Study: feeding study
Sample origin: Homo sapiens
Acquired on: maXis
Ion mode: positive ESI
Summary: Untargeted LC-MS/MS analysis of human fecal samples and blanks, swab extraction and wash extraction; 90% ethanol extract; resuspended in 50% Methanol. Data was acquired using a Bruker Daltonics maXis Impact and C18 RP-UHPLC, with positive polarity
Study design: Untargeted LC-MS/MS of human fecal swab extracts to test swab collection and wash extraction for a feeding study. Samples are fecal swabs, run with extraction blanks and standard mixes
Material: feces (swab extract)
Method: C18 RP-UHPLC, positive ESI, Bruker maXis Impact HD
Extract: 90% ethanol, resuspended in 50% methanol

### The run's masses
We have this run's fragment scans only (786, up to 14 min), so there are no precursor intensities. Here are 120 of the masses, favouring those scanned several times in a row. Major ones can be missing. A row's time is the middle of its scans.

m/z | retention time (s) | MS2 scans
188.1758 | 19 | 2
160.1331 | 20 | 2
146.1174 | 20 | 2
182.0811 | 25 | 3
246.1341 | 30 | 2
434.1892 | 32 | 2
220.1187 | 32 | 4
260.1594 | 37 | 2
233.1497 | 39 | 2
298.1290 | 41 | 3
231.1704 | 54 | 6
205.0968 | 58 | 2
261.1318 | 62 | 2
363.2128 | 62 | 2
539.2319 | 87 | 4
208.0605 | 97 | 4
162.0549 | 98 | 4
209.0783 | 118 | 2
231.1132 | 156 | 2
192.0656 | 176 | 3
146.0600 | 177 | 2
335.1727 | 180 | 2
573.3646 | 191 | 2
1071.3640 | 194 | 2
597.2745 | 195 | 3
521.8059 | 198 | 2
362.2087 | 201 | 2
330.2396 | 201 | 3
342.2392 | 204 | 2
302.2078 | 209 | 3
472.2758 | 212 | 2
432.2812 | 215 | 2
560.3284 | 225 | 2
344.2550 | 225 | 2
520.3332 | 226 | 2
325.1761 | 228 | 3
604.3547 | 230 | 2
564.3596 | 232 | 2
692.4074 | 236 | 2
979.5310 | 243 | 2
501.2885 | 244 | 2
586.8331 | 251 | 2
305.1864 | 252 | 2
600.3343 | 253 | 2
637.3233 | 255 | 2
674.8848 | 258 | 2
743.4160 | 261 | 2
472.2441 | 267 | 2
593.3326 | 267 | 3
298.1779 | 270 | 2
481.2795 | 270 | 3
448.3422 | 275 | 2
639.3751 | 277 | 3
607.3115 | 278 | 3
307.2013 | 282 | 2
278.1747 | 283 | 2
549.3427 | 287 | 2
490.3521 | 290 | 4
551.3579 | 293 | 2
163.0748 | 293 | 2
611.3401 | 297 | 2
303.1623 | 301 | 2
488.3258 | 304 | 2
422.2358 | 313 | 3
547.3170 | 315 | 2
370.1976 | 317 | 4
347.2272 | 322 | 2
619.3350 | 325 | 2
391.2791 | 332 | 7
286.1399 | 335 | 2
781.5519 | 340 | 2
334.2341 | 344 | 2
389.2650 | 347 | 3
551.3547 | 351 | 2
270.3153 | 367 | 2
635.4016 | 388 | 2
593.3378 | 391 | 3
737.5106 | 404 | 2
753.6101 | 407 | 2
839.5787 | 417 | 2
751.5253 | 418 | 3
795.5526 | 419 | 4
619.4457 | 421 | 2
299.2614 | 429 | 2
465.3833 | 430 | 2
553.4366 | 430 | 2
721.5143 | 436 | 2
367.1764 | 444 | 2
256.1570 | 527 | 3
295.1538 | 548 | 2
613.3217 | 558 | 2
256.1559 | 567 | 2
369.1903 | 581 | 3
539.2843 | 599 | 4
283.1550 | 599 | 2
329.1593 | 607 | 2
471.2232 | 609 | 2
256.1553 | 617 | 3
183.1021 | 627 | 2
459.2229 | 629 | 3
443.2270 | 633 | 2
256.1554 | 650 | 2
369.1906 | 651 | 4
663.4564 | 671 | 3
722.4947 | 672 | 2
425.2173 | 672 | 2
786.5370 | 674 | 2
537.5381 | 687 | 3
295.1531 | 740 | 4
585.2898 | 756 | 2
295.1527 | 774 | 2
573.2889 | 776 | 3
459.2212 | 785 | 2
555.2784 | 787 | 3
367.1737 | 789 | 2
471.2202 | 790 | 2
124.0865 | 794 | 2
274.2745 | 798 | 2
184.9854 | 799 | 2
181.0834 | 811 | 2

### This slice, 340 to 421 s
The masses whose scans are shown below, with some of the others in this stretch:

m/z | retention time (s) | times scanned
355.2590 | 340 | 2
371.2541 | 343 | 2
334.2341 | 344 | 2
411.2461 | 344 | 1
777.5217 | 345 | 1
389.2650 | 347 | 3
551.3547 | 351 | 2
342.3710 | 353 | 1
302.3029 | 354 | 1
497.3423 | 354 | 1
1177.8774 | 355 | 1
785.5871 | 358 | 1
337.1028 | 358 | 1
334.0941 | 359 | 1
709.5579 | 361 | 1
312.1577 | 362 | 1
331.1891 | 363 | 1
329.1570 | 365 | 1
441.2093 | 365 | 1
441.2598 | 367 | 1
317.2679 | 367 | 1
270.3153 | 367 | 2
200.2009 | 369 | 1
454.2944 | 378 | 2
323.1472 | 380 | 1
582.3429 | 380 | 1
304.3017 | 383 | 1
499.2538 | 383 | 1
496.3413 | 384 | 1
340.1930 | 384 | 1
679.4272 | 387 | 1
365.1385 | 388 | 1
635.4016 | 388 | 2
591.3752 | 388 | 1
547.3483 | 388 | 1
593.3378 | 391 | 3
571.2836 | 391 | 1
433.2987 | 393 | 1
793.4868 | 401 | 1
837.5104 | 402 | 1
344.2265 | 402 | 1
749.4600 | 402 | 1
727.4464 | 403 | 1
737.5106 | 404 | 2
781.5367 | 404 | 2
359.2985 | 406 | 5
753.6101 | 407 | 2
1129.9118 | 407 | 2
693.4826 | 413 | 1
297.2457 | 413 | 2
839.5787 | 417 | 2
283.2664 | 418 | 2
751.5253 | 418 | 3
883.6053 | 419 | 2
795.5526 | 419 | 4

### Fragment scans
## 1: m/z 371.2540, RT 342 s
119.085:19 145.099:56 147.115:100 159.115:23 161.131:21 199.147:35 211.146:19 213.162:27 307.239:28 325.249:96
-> Mass differences fit CH2O2 to 325.249, CH2O2 + H2O to 307.239. Candidate ion formulas, none certain: C22H36NaO3+ 0.11. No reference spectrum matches. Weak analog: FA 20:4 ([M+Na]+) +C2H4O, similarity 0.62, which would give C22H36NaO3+.

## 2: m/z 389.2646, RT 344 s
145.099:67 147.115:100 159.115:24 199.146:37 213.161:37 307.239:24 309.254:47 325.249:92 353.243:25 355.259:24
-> Mass differences fit 2 H2O to 353.243, CH2O2 + H2O to 325.249. Formula: undetermined. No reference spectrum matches.

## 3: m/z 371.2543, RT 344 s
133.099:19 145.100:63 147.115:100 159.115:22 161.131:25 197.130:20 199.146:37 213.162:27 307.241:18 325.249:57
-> Mass differences fit CH2O2 to 325.249. Candidate ion formulas, none certain: C22H36NaO3+ 0.09. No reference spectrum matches. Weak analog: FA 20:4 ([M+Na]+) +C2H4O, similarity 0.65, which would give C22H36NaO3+.

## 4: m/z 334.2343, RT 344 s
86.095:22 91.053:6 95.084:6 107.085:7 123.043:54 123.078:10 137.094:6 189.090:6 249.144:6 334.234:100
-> Fragments with one fitting formula: 86.095 C5H12N+. Often a marker: 86.095 (leucine or isoleucine immonium); isomers are possible. Formula: undetermined. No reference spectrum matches.

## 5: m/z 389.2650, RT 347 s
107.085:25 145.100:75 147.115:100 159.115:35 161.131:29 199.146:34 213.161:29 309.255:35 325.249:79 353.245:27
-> Ion formula probably C24H37O4+. Confidence 0.86. Class: Steroids and steroid derivatives. A better scan would help confirm this.
Annotated peaks: 107.085 C8H11+; 145.100 C11H13+; 161.131 C12H17+; 199.146 C15H19+; 309.255 C23H33+ (loss of CH4O4); 325.249 C23H33O+ (loss of CH2O2 + H2O); 353.245 C24H33O2+ (loss of 2 H2O)

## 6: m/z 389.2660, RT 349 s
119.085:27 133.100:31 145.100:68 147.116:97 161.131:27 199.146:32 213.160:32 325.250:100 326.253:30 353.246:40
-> Ion formula probably C24H37O4+. A better scan would help confirm this. Confidence 0.82.
Annotated peaks: 119.085 C9H11+; 145.100 C11H13+; 147.116 C11H15+; 161.131 C12H17+; 325.250 C23H33O+ (loss of CH2O2 + H2O); 353.246 C24H33O2+ (loss of 2 H2O)

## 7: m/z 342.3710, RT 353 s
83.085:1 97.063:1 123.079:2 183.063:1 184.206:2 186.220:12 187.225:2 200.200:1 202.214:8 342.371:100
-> Likely formula C22H48NO ([M]+, ion C22H48NO+). Confidence 0.86.
Possible structures for C22H48NO [M]+ (probability): CCCCCCCCCC[N+](C)(C)CCCCCCCCCCO (in silico) (0.21); something else (0.79)
Annotated peaks: 83.085 C6H11+; 184.206 C12H26N+; 186.220 C12H28N+; 200.200 C12H26NO+; 342.371 C22H48NO+ (precursor)

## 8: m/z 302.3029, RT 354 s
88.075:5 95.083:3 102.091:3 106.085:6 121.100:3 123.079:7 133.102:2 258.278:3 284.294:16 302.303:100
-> Ion formula probably C18H40NO2+. A better scan would help confirm this. Confidence 0.89.
Annotated peaks: 121.100 C9H13+; 258.278 C16H36NO+ (loss of C2H4O); 284.294 C18H38NO+ (loss of H2O); 302.303 C18H40NO2+ (precursor)

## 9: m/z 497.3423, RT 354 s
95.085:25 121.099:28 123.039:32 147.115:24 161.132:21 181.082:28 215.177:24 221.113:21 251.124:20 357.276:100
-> Formula: undetermined. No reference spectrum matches.

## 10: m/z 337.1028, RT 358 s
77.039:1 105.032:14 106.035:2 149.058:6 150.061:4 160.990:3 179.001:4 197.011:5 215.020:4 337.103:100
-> Ion formula probably C18H18NaO5+. A better scan would help confirm this.

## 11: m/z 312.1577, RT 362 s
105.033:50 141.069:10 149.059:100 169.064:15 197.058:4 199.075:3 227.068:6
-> The ion is C19H22NO3+. Confidence 1.00. Class: Benzodioxoles.
Annotated peaks: 105.033 C7H5O+; 141.069 C11H9+; 149.059 C9H9O2+; 169.064 C12H9O+; 197.058 C13H9O2+; 227.068 C14H11O3+ (loss of C5H11N)

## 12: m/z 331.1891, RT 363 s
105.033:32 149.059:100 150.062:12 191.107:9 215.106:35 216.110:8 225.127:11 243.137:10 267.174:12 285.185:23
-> The ion is C20H27O4+. Confidence 1.00.
Annotated peaks: 105.033 C7H5O+; 149.059 C9H9O2+; 191.107 C12H15O2+; 215.106 C14H15O2+; 225.127 C16H17O+; 243.137 C16H19O2+ (loss of C4H8O2); 267.174 C19H23O+ (loss of CH2O2 + H2O); 285.185 C19H25O2+ (loss of CH2O2)

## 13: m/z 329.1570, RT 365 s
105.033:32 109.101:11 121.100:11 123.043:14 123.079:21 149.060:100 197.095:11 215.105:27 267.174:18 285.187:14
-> Fragments with one fitting formula: 109.101 C8H13+. Candidate ion formulas, none certain: C14H26NaO7+ 0.12. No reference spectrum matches.

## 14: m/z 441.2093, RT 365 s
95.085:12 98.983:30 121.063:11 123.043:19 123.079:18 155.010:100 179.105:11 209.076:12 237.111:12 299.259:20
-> Fragments with one fitting formula: 95.085 C7H11+. Formula: undetermined. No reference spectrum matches.

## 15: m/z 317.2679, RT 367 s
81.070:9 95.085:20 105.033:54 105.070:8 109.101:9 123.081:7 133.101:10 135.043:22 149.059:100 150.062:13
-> Likely formula C18H36O4 ([M+H]+, ion C18H37O4+).

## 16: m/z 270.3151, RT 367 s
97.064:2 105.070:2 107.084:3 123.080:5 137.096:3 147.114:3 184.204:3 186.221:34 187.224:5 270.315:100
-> Ion formula probably C18H40N+. A better scan would help confirm this. Confidence 0.83.
Annotated peaks: 184.204 C12H26N+ (loss of C6H14); 186.221 C12H28N+ (loss of C6H12); 270.315 C18H40N+ (precursor)

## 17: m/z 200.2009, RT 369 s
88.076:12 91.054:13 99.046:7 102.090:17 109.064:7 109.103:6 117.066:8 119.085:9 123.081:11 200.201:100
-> Likely formula C12H25NO ([M+H]+, ion C12H26NO+).

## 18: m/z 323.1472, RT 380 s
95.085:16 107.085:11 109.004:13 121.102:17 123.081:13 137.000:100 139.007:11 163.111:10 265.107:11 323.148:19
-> Tentatively Azapropazone, CCCC1C(=O)N2C(N(C)C)=Nc3ccc(C)cc3N2C1=O (C16H20N4O2, [M+Na]+). Confidence 0.58.
Possible structures for C16H20N4O2 [M+Na]+ (probability): Azapropazone, CCCC1C(=O)N2C(N(C)C)=Nc3ccc(C)cc3N2C1=O (0.58); something else (0.42)
Annotated peaks: 95.085 C7H11+; 107.085 C8H11+; 121.102 C9H13+; 323.148 C16H20N4NaO2+ (precursor)

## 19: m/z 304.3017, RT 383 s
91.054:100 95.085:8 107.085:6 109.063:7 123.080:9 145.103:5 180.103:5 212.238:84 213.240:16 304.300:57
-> Benzododecinium, CCCCCCCCCCCC[N+](C)(C)Cc1ccccc1 or a close isomer (C21H38N, [M]+). Confidence 0.91. Class: Benzene and substituted derivatives.
Possible structures for C21H38N [M]+ (probability): Benzododecinium, CCCCCCCCCCCC[N+](C)(C)Cc1ccccc1 (0.46); something else (0.54)
Annotated peaks: 91.054 C7H7+; 95.085 C7H11+; 107.085 C8H11+; 212.238 C14H30N+ (loss of C7H8); 304.300 C21H38N+ (precursor)

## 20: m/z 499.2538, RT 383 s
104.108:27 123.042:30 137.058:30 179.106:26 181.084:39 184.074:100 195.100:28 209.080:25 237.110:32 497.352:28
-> Fragments with one fitting formula: 104.108 C5H14NO+. Often a marker: 104.108 (choline); isomers are possible. Formula: undetermined. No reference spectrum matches.

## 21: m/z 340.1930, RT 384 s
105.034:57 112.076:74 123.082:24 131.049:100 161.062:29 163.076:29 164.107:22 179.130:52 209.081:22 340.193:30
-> The ion is C21H26NO3+. Confidence 0.98. Class: Benzodioxoles.
Annotated peaks: 105.034 C7H5O+; 112.076 C6H10NO+; 131.049 C9H7O+; 163.076 C10H11O2+; 164.107 C10H14NO+; 340.193 C21H26NO3+ (precursor)

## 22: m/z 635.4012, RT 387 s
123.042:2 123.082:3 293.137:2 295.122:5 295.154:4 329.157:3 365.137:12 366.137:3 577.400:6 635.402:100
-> Formula: undetermined. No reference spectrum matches.

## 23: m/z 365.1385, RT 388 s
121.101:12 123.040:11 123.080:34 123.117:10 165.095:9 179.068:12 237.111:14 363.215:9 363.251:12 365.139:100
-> Fragments with one fitting formula: 123.117 C9H15+, 121.101 C9H13+. Formula: undetermined. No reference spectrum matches.

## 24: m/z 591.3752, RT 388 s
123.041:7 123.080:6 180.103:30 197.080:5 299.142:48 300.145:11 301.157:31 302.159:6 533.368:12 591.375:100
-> Formula: undetermined. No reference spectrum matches.

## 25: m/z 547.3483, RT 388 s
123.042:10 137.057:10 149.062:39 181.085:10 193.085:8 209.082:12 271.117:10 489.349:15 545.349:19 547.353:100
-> Formula: undetermined. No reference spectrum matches.

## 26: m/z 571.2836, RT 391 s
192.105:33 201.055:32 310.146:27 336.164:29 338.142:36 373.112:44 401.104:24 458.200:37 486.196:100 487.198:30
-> Ion formula probably C34H39N2O6+. The call may need more than this one scan. Confidence 0.59.
Annotated peaks: 201.055 C12H9O3+; 401.104 C24H17O6+

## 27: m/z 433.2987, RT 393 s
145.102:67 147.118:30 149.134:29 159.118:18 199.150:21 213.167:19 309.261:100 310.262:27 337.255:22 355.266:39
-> Likely formula C26H40O5 ([M+H]+, ion C26H41O5+). Confidence 0.85. Class: Steroids and steroid derivatives.
Possible structures for C26H40O5 [M+H]+ (probability): CC(=O)OC1CCC2(C)C(CCC3C2CC(=O)C2(C)C(C(C)CCC(=O)O)CCC32)C1 (0.48); something else (0.52)
Annotated peaks: 145.102 C11H13+; 147.118 C11H15+; 149.134 C11H17+; 159.118 C12H15+; 199.150 C15H19+; 337.255 C24H33O+; 355.266 C24H35O2+ (loss of C2H6O3)

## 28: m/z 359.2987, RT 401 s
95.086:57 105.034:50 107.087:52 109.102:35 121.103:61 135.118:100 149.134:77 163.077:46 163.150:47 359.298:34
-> Fragments with one fitting formula: 135.118 C10H15+, 109.102 C8H13+, 95.086 C7H11+. Formula: undetermined. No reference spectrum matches.

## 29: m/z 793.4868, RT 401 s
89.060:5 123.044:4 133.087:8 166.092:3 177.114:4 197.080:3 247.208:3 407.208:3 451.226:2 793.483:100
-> Fragments with one fitting formula: 89.060 C4H9O2+. Often a marker: 89.060 (polyethylene glycol unit); isomers are possible. Formula: undetermined. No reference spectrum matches.

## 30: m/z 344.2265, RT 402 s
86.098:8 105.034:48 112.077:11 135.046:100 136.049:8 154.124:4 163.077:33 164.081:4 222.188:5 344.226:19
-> Ion formula probably C14H34NO8+. The call may need more than this one scan. Some main peaks are unassigned, so the spectrum may be mixed.

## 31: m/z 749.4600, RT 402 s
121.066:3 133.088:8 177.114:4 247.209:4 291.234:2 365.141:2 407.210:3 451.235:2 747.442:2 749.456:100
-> Fragments with one fitting formula: 121.066 C8H9O+. Formula: undetermined. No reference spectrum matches.

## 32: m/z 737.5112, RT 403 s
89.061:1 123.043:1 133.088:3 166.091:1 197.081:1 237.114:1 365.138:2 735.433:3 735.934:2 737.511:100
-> Fragments with one fitting formula: 89.061 C4H9O2+. Often a marker: 89.061 (polyethylene glycol unit); isomers are possible. Formula: undetermined. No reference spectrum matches.

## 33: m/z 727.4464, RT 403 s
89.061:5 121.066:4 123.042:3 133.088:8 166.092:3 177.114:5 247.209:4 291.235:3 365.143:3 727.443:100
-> Fragments with one fitting formula: 121.066 C8H9O+, 89.061 C4H9O2+. Often a marker: 89.061 (polyethylene glycol unit); isomers are possible. Formula: undetermined. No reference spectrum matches.

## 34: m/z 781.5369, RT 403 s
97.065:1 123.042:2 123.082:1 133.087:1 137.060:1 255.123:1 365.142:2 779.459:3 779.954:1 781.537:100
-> Formula: undetermined. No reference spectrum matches.

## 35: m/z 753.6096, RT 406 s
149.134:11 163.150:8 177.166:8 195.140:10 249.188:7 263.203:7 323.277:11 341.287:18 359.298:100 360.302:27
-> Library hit: Lithocholic acid; C24H40O3; [2M+H]+; CC(CCC(=O)O)C1CCC2C3CCC4CC(O)CCC4(C)C3CCC12C. Stereochemistry is not determined. Compound class: Lipids and lipid-like molecules > Steroids and steroid derivatives.

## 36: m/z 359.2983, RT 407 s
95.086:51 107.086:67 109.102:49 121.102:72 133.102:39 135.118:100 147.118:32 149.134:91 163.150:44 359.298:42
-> Comes out with scan 35, and together they fit one molecule, C24H40O3, as [2M+H]+ there and [M+H-H2O]+ here. [M+H-H2O]+ of C24H40O3; probably Lithocholic acid, CC(CCC(=O)O)C1CCC2C3CCC4CC(O)CCC4(C)C3CCC12C or a near isomer. Confidence 0.83. Class: Steroids and steroid derivatives.
Possible structures for C24H40O3 [M+H-H2O]+ (probability): Lithocholic acid, CC(CCC(=O)O)C1CCC2C3CCC4CC(O)CCC4(C)C3CCC12C (0.48); CC(CCC(=O)O)C1CCC2C3CCC4CCCC(O)C4(C)C3CCC12C (0.04); 7alpha-Hydroxy-5beta-cholan-24-oic Acid, CC(CCC(=O)O)C1CCC2C3C(O)CC4CCCCC4(C)C3CCC12C (0.03); something else (0.45)
Annotated peaks: 95.086 C7H11+; 107.086 C8H11+; 109.102 C8H13+; 121.102 C9H13+; 133.102 C10H13+; 135.118 C10H15+; 147.118 C11H15+; 149.134 C11H17+; 359.298 C24H39O2+ (precursor)

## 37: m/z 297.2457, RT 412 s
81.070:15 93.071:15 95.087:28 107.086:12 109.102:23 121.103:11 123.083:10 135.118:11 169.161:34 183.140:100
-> Fragments with one fitting formula: 109.102 C8H13+, 107.086 C8H11+, 95.087 C7H11+, 93.071 C7H9+, 81.070 C6H9+. Formula: undetermined. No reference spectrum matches.

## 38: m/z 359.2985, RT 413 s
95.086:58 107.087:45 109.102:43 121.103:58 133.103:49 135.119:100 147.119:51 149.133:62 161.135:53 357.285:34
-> Elutes with scan 35, and together they fit one molecule, C24H40O3, as [2M+H]+ there and [M+H-H2O]+ here. From this scan alone: Fragments with one fitting formula: 149.133 C11H17+, 109.102 C8H13+, 107.087 C8H11+, 95.086 C7H11+. Formula: undetermined. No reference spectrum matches.

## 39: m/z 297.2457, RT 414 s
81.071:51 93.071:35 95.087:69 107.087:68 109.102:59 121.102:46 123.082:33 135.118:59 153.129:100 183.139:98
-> Fragments with one fitting formula: 121.102 C9H13+, 109.102 C8H13+, 95.087 C7H11+, 93.071 C7H9+, 81.071 C6H9+. Formula: undetermined. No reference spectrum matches.

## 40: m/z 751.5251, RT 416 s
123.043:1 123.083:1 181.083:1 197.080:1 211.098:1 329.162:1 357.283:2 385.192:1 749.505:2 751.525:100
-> Formula: undetermined. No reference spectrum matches.

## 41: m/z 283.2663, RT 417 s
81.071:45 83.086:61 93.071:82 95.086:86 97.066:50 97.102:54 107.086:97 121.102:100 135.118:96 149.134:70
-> Likely formula C18H34O2 ([M+H]+, ion C18H35O2+). Confidence 0.86. Class: Fatty Acyls.
Annotated peaks: 81.071 C6H9+; 83.086 C6H11+; 93.071 C7H9+; 95.086 C7H11+; 97.066 C6H9O+; 97.102 C7H13+; 107.086 C8H11+; 121.102 C9H13+; 149.134 C11H17+

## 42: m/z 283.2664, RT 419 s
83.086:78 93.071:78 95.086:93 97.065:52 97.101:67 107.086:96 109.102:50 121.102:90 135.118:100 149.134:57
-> Likely formula C18H34O2 ([M+H]+, ion C18H35O2+). Confidence 0.86. Class: Fatty Acyls.
Annotated peaks: 83.086 C6H11+; 93.071 C7H9+; 95.086 C7H11+; 97.065 C6H9O+; 97.101 C7H13+; 107.086 C8H11+; 109.102 C8H13+; 121.102 C9H13+; 135.118 C10H15+

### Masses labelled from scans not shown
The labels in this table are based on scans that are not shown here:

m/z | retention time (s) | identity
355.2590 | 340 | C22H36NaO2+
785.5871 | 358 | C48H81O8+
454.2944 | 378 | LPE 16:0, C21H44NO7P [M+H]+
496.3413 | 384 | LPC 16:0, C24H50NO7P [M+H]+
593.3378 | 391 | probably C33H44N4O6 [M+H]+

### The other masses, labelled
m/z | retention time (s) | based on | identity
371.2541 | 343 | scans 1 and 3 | unlabelled
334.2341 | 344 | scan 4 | unlabelled
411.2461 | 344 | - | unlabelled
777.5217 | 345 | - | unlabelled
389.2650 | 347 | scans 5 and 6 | tentatively C24H37O4+
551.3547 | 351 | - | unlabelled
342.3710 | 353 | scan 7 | probably C22H48NO [M]+
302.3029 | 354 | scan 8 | tentatively C18H40NO2+
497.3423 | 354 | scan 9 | unlabelled
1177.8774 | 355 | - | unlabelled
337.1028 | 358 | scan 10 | tentatively C18H18NaO5+
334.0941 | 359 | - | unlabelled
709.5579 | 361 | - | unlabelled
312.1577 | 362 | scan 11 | C19H22NO3+
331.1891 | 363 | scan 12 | C20H27O4+
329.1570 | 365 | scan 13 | unlabelled
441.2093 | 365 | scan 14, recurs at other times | unlabelled (perhaps background, or a peak's tail)
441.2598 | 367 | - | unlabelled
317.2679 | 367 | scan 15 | probably C18H36O4 [M+H]+
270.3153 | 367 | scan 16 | tentatively C18H40N+
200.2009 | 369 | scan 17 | probably C12H25NO [M+H]+
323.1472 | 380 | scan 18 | tentatively Azapropazone, C16H20N4O2 [M+Na]+
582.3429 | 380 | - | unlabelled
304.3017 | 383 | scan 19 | Benzododecinium or an isomer, C21H38N [M]+, usually a lab contaminant
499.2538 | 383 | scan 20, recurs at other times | unlabelled (perhaps background, or a peak's tail)
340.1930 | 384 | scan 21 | C21H26NO3+
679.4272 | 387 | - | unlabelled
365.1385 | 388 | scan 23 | unlabelled
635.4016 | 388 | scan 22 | unlabelled
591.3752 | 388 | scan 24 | unlabelled
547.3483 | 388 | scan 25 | unlabelled
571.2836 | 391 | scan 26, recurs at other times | tentatively C34H39N2O6+ (perhaps background, or a peak's tail)
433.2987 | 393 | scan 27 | probably C26H40O5 [M+H]+
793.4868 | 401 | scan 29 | unlabelled
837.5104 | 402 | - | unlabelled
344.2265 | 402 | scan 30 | tentatively C14H34NO8+ (the spectrum may be mixed)
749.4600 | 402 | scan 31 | unlabelled
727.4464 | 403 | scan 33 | unlabelled
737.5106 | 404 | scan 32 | unlabelled
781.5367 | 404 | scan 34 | unlabelled
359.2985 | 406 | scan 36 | likely Lithocholic acid or an isomer, C24H40O3 [M+H-H2O]+
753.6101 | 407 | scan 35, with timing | probably [2M+H]+ of the molecule that gives 359.2985 (likely Lithocholic acid or an isomer)
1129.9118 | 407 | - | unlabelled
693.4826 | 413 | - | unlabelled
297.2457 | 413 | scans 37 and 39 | unlabelled
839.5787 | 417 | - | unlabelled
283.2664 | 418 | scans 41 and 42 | probably C18H34O2 [M+H]+
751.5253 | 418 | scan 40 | unlabelled
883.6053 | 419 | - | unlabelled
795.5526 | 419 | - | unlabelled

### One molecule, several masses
- At 406 s, 2 masses probably come from one molecule, likely Lithocholic acid or an isomer (C24H40O3): 359.2985 [M+H-H2O]+ and 753.6101 [2M+H]+.